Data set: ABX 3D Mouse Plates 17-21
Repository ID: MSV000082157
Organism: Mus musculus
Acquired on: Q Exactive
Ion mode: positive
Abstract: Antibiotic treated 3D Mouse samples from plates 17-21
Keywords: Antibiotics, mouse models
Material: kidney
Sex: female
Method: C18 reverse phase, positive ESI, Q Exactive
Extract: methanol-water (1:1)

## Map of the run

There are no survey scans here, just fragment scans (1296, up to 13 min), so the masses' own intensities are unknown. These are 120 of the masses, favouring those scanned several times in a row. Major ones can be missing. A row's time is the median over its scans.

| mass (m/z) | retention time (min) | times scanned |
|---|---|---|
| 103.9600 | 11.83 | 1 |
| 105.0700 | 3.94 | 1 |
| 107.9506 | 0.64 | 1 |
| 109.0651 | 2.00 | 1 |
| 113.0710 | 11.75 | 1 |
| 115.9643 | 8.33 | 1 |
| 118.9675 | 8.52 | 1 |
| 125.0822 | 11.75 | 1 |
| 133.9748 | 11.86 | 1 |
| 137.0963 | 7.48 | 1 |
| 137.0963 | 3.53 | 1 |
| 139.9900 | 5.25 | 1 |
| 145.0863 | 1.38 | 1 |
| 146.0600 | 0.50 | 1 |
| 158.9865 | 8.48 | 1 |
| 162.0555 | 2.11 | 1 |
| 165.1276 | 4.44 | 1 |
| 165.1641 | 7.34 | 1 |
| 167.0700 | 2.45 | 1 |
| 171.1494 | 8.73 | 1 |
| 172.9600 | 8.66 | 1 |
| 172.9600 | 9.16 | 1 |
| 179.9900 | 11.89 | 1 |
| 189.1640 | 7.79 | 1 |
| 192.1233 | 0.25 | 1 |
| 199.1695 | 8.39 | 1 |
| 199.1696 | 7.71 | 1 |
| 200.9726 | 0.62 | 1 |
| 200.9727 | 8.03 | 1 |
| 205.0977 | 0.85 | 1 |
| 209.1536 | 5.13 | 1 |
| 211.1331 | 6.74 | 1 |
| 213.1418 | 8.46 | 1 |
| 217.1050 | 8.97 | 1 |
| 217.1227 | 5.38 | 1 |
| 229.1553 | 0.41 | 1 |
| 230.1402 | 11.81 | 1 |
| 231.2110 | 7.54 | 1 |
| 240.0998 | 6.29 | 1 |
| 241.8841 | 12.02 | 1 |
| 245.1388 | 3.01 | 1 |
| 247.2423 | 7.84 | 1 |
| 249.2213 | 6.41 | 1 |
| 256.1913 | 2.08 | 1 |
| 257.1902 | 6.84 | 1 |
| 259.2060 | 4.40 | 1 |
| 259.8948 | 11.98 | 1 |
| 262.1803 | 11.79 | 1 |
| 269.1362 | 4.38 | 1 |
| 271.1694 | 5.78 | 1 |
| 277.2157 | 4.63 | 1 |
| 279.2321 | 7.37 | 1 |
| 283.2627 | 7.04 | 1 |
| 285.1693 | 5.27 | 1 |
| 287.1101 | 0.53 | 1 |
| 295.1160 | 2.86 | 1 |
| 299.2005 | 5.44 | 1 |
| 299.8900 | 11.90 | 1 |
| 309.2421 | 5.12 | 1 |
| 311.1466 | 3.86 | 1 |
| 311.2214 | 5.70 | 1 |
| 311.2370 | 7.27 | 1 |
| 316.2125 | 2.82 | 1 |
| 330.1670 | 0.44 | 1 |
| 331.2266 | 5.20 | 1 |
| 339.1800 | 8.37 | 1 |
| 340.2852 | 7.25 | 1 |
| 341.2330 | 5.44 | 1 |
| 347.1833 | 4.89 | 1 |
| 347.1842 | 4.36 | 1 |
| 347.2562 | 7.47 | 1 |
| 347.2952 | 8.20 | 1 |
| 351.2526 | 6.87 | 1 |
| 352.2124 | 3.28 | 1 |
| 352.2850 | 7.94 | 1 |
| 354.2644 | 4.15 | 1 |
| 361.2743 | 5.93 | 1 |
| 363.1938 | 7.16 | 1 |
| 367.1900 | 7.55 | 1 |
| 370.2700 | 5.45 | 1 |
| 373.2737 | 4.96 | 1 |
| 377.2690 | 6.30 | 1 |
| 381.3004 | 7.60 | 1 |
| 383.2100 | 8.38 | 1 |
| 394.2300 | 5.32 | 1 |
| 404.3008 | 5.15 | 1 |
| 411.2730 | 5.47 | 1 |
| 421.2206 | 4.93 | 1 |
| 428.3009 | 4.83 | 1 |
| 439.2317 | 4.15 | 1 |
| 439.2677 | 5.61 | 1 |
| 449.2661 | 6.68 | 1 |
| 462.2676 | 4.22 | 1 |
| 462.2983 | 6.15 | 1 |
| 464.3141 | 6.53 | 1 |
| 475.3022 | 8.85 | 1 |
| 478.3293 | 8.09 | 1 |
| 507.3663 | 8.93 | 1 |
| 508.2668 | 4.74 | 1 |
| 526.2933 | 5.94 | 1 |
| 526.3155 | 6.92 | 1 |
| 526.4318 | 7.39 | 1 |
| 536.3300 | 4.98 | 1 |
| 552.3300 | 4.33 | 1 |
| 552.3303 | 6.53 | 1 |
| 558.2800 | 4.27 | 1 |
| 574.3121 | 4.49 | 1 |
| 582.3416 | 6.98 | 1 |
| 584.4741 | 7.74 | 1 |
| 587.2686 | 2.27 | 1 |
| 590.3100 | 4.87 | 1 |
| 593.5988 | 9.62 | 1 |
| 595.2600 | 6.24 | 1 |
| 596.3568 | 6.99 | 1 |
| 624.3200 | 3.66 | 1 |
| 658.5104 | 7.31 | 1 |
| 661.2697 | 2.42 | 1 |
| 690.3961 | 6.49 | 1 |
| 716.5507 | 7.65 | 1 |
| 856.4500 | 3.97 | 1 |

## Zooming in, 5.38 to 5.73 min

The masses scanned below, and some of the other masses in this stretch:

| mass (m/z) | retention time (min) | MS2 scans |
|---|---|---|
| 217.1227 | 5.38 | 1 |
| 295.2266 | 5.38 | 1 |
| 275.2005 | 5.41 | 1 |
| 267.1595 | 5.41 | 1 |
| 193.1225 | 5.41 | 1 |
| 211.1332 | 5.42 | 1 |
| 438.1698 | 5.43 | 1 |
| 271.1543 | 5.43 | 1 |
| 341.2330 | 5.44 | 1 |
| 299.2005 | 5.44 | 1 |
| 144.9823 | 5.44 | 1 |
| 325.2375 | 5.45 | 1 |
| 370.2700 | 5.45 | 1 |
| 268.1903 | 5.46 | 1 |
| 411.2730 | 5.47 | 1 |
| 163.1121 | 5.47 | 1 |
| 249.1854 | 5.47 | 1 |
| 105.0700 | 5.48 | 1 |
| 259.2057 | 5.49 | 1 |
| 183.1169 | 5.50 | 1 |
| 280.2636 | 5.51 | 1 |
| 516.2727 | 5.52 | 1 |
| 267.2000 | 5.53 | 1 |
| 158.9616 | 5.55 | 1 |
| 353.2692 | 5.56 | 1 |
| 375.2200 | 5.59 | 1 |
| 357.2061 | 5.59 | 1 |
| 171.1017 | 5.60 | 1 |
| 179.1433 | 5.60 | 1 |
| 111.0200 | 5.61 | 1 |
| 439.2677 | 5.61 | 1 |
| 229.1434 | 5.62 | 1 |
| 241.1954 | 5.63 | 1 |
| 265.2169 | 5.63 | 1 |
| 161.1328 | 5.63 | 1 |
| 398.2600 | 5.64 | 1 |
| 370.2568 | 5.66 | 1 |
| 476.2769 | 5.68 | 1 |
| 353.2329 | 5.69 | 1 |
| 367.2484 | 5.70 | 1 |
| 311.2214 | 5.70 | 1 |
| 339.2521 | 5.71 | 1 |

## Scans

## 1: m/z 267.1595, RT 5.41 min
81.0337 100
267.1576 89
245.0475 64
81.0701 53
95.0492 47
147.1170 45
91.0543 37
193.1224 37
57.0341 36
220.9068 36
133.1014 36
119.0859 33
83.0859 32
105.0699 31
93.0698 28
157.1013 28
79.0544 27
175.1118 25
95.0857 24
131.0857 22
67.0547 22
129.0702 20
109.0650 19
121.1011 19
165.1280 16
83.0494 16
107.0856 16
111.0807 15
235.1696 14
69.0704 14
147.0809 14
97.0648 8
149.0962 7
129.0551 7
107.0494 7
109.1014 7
Losses from the precursor: C6H10O4 to 121.1011. Fragments with one fitting formula: 165.1280 C11H17O+, 149.0962 C10H13O+, 147.1170 C11H15+, 133.1014 C10H13+, 131.0857 C10H11+, 129.0551 C6H9O3+, 121.1011 C9H13+, 119.0859 C9H11+, 111.0807 C7H11O+, 109.1014 C8H13+, 109.0650 C7H9O+, 107.0856 C8H11+, 107.0494 C7H7O+, 105.0699 C8H9+, 97.0648 C6H9O+, 95.0857 C7H11+, 95.0492 C6H7O+, 93.0698 C7H9+, 91.0543 C7H7+, 83.0859 C6H11+, 83.0494 C5H7O+, 81.0701 C6H9+, 81.0337 C5H5O+, 79.0544 C6H7+, 69.0704 C5H9+, 67.0547 C5H7+, 57.0341 C3H5O+. Often a marker: 91.0543 (benzyl or tropylium); isomers are possible.

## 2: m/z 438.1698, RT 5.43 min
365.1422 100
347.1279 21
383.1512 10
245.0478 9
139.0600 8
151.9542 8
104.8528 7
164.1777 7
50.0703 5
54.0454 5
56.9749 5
Ranked ion formulas (unconfirmed): C20H28N3O6S+ 0.21.

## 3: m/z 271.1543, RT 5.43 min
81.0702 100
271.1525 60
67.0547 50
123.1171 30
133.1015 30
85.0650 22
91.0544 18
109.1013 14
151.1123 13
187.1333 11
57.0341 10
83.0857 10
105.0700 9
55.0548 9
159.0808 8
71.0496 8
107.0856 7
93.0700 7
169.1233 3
Losses from the precursor: C6H10O5 to 109.1013. Ranked ion formulas (unconfirmed): C14H23O5+ 0.88. Assuming C14H23O5+: peaks explained: 187.1333 C10H19O3+, 159.0808 C11H11O+, 151.1123 C10H15O+, 133.1015 C10H13+, 123.1171 C9H15+, 109.1013 C8H13+, 107.0856 C8H11+, 105.0700 C8H9+, 93.0700 C7H9+, 91.0544 C7H7+, 85.0650 C5H9O+, 83.0857 C6H11+, 81.0702 C6H9+, 71.0496 C4H7O+, 67.0547 C5H7+, 57.0341 C3H5O+, 55.0548 C4H7+. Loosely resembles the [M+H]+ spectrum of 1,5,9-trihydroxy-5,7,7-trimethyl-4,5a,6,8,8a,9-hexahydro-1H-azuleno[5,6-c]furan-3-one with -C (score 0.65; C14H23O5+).

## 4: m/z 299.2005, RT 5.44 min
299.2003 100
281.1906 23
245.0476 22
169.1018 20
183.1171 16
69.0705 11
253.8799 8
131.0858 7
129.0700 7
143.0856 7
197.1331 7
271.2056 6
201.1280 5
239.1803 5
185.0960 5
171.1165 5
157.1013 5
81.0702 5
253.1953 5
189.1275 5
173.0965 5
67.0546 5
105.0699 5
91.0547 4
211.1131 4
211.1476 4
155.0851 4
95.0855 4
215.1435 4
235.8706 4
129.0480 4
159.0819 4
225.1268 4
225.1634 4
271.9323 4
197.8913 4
[M+H-H2O]+ of C20H28O3; best candidate, uncertain: 15-deoxy-PGJ2, CCCCCC=CC=C1C(=O)C=CC1CC=CCCCC(=O)O. Confidence 0.63.
Chance of each structure for C20H28O3 [M+H-H2O]+:
- 15-deoxy-PGJ2, CCCCCC=CC=C1C(=O)C=CC1CC=CCCCC(=O)O 0.63
- 8-deoxy-J2-IsoP, CCCCCC1C(=O)C=CC1=CC=CCC=CCCCC(=O)O 0.03
- CCC=CCC1CC=C2C(=O)CCC2CC=CCCCC(=O)O1 0.03
- none of these 0.31
Fragment ions:
- 299.2003 = C20H27O2+ (precursor)
- 281.1906 = C20H25O+ loss of H2O
- 271.2056 = C19H27O+ loss of CO
- 253.1953 = C19H25+ loss of CH2O2
- 239.1803 = C18H23+ loss of C2H4O2
- 225.1634 = C17H21+ loss of C3H6O2
- 225.1268 = C16H17O+ loss of C4H10O
- 215.1435 = C15H19O+ loss of C5H8O
- 211.1476 = C16H19+ loss of C4H8O2
- 201.1280 = C14H17O+ loss of C6H10O
- 197.1331 = C15H17+
- 189.1275 = C13H17O+
- 185.0960 = C13H13O+
- 183.1171 = C14H15+
- 173.0965 = C12H13O+
- 171.1165 = C13H15+
- 169.1018 = C13H13+
- 157.1013 = C12H13+
- 155.0851 = C12H11+
- 143.0856 = C11H11+
- 131.0858 = C10H11+
- 129.0700 = C10H9+
- 105.0699 = C8H9+
- 95.0855 = C7H11+
- 91.0547 = C7H7+
- 81.0702 = C6H9+
- 69.0705 = C5H9+
- 67.0546 = C5H7+

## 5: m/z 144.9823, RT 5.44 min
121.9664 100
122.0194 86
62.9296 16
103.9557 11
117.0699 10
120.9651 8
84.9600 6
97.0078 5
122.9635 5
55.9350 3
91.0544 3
Reads as inorganic or metal-containing ion. Confidence 0.80.

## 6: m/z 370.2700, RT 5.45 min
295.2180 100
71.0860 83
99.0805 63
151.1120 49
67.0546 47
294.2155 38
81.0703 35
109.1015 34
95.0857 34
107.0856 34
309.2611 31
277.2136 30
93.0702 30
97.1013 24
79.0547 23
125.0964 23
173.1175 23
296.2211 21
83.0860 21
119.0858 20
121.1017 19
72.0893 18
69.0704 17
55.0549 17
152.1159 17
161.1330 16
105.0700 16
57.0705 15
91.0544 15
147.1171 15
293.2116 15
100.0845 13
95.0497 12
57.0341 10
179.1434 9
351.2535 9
Fragments with one fitting formula: 173.1175 C9H17O3+, 161.1330 C12H17+, 151.1120 C10H15O+, 147.1171 C11H15+, 125.0964 C8H13O+, 121.1017 C9H13+, 119.0858 C9H11+, 109.1015 C8H13+, 107.0856 C8H11+, 105.0700 C8H9+, 99.0805 C6H11O+, 97.1013 C7H13+, 95.0857 C7H11+, 95.0497 C6H7O+, 93.0702 C7H9+, 91.0544 C7H7+, 83.0860 C6H11+, 81.0703 C6H9+, 79.0547 C6H7+, 71.0860 C5H11+, 69.0704 C5H9+, 67.0546 C5H7+, 57.0705 C4H9+, 57.0341 C3H5O+, 55.0549 C4H7+. Often a marker: 91.0544 (benzyl or tropylium); isomers are possible.

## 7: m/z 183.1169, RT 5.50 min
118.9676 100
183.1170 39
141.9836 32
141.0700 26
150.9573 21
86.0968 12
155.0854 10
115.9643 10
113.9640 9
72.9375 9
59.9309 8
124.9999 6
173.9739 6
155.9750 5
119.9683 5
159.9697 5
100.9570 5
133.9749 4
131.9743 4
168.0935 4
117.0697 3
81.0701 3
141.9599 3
Losses from the precursor: C2H4 to 155.0854, C3H6 to 141.0700. Fragments with one fitting formula: 155.0854 C12H11+, 141.0700 C11H9+.

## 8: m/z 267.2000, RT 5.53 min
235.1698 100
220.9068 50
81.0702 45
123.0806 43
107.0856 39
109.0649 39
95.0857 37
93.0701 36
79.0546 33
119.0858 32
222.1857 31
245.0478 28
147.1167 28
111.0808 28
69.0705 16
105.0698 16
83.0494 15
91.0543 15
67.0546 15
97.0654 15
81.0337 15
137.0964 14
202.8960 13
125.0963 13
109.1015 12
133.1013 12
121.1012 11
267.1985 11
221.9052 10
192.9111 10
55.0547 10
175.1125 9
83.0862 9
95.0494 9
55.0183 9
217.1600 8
Fragments with one fitting formula: 67.0546 C5H7+, 55.0547 C4H7+, 55.0183 C3H3O+.

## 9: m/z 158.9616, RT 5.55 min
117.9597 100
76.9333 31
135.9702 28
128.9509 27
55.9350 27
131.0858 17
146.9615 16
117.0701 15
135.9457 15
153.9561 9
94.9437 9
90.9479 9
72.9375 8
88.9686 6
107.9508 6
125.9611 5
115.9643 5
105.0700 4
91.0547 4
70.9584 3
Reads as salt cluster ion. Confidence 0.80.

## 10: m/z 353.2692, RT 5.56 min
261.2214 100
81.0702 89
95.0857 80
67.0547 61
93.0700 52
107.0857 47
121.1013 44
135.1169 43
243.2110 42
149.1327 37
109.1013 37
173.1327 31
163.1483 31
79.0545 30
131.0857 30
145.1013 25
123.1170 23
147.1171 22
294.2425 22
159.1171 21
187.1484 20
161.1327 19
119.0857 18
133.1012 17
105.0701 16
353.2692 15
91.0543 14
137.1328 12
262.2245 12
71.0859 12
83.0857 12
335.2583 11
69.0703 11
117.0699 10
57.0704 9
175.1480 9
A weak lead: MG 18:3, C21H36O4, [M+H]+. Confidence 0.57.
Fragment ions:
- 353.2692 = C21H37O4+ (precursor)
- 335.2583 = C21H35O3+ loss of H2O
- 261.2214 = C18H29O+ loss of C3H8O3
- 243.2110 = C18H27+
- 187.1484 = C14H19+
- 175.1480 = C13H19+
- 173.1327 = C13H17+
- 163.1483 = C12H19+
- 161.1327 = C12H17+
- 159.1171 = C12H15+
- 149.1327 = C11H17+
- 147.1171 = C11H15+
- 145.1013 = C11H13+
- 137.1328 = C10H17+
- 135.1169 = C10H15+
- 133.1012 = C10H13+
- 131.0857 = C10H11+
- 123.1170 = C9H15+
- 121.1013 = C9H13+
- 119.0857 = C9H11+
- 117.0699 = C9H9+
- 109.1013 = C8H13+
- 107.0857 = C8H11+
- 105.0701 = C8H9+
- 95.0857 = C7H11+
- 93.0700 = C7H9+
- 91.0543 = C7H7+
- 83.0857 = C6H11+
- 81.0702 = C6H9+
- 79.0545 = C6H7+
- 71.0859 = C5H11+
- 69.0703 = C5H9+
- 67.0547 = C5H7+
- 57.0704 = C4H9+

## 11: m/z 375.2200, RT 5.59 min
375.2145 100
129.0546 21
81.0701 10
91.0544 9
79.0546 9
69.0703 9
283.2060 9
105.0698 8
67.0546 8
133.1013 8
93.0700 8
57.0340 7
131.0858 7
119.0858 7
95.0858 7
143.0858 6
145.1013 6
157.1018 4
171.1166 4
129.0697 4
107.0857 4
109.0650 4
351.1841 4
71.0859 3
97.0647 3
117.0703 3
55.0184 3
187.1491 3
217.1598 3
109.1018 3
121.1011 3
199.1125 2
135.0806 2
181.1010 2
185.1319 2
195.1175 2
Fragments with one fitting formula: 171.1166 C13H15+, 157.1018 C12H13+, 145.1013 C11H13+, 143.0858 C11H11+, 135.0806 C9H11O+, 133.1013 C10H13+, 131.0858 C10H11+, 129.0697 C10H9+, 129.0546 C6H9O3+, 121.1011 C9H13+, 119.0858 C9H11+, 117.0703 C9H9+, 109.1018 C8H13+, 109.0650 C7H9O+, 107.0857 C8H11+, 105.0698 C8H9+, 97.0647 C6H9O+, 95.0858 C7H11+, 93.0700 C7H9+, 91.0544 C7H7+, 81.0701 C6H9+, 79.0546 C6H7+, 71.0859 C5H11+, 69.0703 C5H9+, 67.0546 C5H7+, 57.0340 C3H5O+, 55.0184 C3H3O+. Often a marker: 91.0544 (benzyl or tropylium); isomers are possible. Ranked ion formulas (unconfirmed): C19H35O5S+ 0.36.

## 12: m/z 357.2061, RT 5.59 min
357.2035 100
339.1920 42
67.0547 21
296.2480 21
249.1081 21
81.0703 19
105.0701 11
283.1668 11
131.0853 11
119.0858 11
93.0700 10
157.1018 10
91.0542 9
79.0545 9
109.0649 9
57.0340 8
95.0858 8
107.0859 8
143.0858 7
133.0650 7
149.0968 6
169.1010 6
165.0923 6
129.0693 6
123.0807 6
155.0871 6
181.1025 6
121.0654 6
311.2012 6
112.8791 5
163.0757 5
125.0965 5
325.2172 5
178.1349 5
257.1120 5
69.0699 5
Losses from the precursor: CH2O2 to 311.2012. Fragments with one fitting formula: 169.1010 C13H13+, 157.1018 C12H13+, 149.0968 C10H13O+, 143.0858 C11H11+, 131.0853 C10H11+, 125.0965 C8H13O+, 123.0807 C8H11O+, 121.0654 C8H9O+, 119.0858 C9H11+, 109.0649 C7H9O+, 107.0859 C8H11+, 105.0701 C8H9+, 95.0858 C7H11+, 93.0700 C7H9+, 91.0542 C7H7+, 81.0703 C6H9+, 79.0545 C6H7+, 69.0699 C5H9+, 67.0547 C5H7+, 57.0340 C3H5O+. Often a marker: 91.0542 (benzyl or tropylium); isomers are possible.

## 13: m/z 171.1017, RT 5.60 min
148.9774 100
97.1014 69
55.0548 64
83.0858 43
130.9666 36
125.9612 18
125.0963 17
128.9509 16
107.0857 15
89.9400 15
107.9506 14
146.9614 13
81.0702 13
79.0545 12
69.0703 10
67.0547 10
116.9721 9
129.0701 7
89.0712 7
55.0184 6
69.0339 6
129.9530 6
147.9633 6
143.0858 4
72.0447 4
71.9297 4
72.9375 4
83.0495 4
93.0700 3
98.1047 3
Ion formula C9H15O3+; adduct and structure open. Confidence 1.00. Likely class: Lactones.
Fragment ions:
- 125.0963 = C8H13O+ loss of CH2O2
- 107.0857 = C8H11+ loss of CH2O2 + H2O
- 97.1014 = C7H13+ loss of C2H2O3
- 83.0858 = C6H11+ loss of C3H4O3
- 81.0702 = C6H9+ loss of C3H6O3
- 79.0545 = C6H7+ loss of C3H8O3
- 69.0703 = C5H9+
- 69.0339 = C4H5O+
- 67.0547 = C5H7+
- 55.0548 = C4H7+
- 55.0184 = C3H3O+

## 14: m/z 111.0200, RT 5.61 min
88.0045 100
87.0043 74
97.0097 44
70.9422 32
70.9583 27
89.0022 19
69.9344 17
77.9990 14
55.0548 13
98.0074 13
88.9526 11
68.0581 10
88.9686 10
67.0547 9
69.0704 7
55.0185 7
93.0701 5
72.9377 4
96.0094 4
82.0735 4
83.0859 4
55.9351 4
Fragments with one fitting formula: 55.0185 C3H3O+.

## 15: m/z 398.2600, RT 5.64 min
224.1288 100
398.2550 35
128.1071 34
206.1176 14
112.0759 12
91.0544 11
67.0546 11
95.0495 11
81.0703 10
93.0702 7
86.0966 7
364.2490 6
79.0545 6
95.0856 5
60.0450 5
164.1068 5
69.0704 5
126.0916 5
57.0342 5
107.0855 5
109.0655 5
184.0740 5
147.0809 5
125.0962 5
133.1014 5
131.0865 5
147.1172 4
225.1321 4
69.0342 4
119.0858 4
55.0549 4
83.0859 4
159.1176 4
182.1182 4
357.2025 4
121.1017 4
Fragments with one fitting formula: 128.1071 C7H14NO+, 112.0759 C6H10NO+, 95.0856 C7H11+, 95.0495 C6H7O+, 93.0702 C7H9+, 91.0544 C7H7+, 86.0966 C5H12N+, 81.0703 C6H9+, 79.0545 C6H7+, 69.0704 C5H9+, 67.0546 C5H7+, 60.0450 C2H6NO+.

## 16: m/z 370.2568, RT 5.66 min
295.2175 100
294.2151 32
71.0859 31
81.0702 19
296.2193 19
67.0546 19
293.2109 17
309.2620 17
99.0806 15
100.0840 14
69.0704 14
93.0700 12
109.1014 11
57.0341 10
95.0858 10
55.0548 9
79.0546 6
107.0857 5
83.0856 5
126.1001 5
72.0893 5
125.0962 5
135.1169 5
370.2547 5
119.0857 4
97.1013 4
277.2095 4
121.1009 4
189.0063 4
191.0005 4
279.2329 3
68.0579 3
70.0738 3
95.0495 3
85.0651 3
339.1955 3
Fragments with one fitting formula: 109.1014 C8H13+, 107.0857 C8H11+, 99.0806 C6H11O+, 95.0858 C7H11+, 93.0700 C7H9+, 83.0856 C6H11+, 81.0702 C6H9+, 79.0546 C6H7+, 71.0859 C5H11+, 69.0704 C5H9+, 67.0546 C5H7+, 57.0341 C3H5O+, 55.0548 C4H7+.

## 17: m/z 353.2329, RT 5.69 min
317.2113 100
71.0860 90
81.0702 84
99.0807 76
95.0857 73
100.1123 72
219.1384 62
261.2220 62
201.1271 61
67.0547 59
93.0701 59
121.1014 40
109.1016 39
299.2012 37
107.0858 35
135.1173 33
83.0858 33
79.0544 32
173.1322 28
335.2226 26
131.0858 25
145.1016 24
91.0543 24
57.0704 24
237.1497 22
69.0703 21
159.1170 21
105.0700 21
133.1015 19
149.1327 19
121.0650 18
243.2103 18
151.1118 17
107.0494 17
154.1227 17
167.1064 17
[M+H]+ of C20H32O5; best candidate, uncertain: 15-keto Prostaglandin E1, CCCCCC(=O)C=CC1C(O)CC(=O)C1CCCCCCC(=O)O. Confidence 0.63.
Chance of each structure for C20H32O5 [M+H]+:
- 15-keto Prostaglandin E1, CCCCCC(=O)C=CC1C(O)CC(=O)C1CCCCCCC(=O)O 0.63
- none of these 0.37
Fragment ions:
- 335.2226 = C20H31O4+ loss of H2O
- 317.2113 = C20H29O3+ loss of 2 H2O
- 299.2012 = C20H27O2+ loss of 3 H2O
- 261.2220 = C18H29O+ loss of C2H4O4
- 243.2103 = C18H27+
- 237.1497 = C14H21O3+
- 219.1384 = C14H19O2+
- 173.1322 = C13H17+
- 167.1064 = C10H15O2+
- 159.1170 = C12H15+
- 151.1118 = C10H15O+
- 149.1327 = C11H17+
- 145.1016 = C11H13+
- 135.1173 = C10H15+
- 133.1015 = C10H13+
- 131.0858 = C10H11+
- 121.1014 = C9H13+
- 121.0650 = C8H9O+
- 109.1016 = C8H13+
- 107.0858 = C8H11+
- 107.0494 = C7H7O+
- 105.0700 = C8H9+
- 99.0807 = C6H11O+
- 95.0857 = C7H11+
- 93.0701 = C7H9+
- 91.0543 = C7H7+
- 83.0858 = C6H11+
- 81.0702 = C6H9+
- 79.0544 = C6H7+
- 71.0860 = C5H11+
- 69.0703 = C5H9+
- 67.0547 = C5H7+
- 57.0704 = C4H9+

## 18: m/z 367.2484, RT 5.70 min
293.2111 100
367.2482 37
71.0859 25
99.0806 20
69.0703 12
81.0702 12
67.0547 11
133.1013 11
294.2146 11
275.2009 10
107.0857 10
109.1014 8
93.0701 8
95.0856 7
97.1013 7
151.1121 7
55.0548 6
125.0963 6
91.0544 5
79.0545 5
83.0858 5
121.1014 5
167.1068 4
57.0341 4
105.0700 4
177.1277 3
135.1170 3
Ion formula probably C21H35O5+. Confidence 0.85.
Fragment ions:
- 367.2482 = C21H35O5+ (precursor)
- 293.2111 = C18H29O3+ loss of C3H6O2
- 275.2009 = C18H27O2+ loss of C3H8O3
- 167.1068 = C10H15O2+
- 151.1121 = C10H15O+
- 133.1013 = C10H13+
- 125.0963 = C8H13O+
- 121.1014 = C9H13+
- 109.1014 = C8H13+
- 107.0857 = C8H11+
- 99.0806 = C6H11O+
- 97.1013 = C7H13+
- 95.0856 = C7H11+
- 93.0701 = C7H9+
- 91.0544 = C7H7+
- 83.0858 = C6H11+
- 81.0702 = C6H9+
- 79.0545 = C6H7+
- 71.0859 = C5H11+
- 69.0703 = C5H9+
- 67.0547 = C5H7+
- 57.0341 = C3H5O+
- 55.0548 = C4H7+

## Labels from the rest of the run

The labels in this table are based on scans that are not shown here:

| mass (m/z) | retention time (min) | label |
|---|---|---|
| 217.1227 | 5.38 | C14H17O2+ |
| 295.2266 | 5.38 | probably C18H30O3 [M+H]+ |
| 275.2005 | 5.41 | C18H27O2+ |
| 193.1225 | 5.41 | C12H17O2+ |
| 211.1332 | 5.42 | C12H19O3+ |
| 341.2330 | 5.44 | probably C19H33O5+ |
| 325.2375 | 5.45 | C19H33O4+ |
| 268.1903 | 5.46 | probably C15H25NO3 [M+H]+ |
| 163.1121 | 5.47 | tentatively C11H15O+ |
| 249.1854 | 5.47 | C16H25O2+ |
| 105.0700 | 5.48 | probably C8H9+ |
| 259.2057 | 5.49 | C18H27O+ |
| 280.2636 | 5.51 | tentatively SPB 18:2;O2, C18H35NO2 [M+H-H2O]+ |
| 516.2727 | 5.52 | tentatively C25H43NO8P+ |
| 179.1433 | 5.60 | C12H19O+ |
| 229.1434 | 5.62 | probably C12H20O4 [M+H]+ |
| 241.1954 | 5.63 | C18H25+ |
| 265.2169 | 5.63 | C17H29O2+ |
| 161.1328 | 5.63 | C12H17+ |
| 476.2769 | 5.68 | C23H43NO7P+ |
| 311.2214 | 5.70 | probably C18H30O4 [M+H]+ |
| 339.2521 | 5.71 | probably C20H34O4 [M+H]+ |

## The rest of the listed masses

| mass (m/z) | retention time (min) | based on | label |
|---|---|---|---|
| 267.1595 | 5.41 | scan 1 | unlabelled |
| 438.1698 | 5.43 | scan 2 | unlabelled |
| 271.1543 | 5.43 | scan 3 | unlabelled |
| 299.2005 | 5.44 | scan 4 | tentatively 15-deoxy-PGJ2, C20H28O3 [M+H-H2O]+ |
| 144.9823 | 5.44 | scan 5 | probably an inorganic or metal-containing ion |
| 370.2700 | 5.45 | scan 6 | unlabelled |
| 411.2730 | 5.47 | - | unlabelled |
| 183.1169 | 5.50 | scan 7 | unlabelled |
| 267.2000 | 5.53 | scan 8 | unlabelled |
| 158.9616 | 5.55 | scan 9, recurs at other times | probably a salt cluster ion (perhaps background, or a peak's tail) |
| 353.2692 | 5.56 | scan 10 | tentatively MG 18:3, C21H36O4 [M+H]+ |
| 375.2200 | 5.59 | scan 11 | unlabelled |
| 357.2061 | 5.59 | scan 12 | unlabelled |
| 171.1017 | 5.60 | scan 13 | C9H15O3+ |
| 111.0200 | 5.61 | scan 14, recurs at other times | unlabelled (perhaps background, or a peak's tail) |
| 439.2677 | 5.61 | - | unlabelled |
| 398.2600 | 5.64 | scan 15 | unlabelled |
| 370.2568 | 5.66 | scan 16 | unlabelled |
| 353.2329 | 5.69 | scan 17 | tentatively 15-keto Prostaglandin E1, C20H32O5 [M+H]+ |
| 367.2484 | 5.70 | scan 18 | tentatively C21H35O5+ |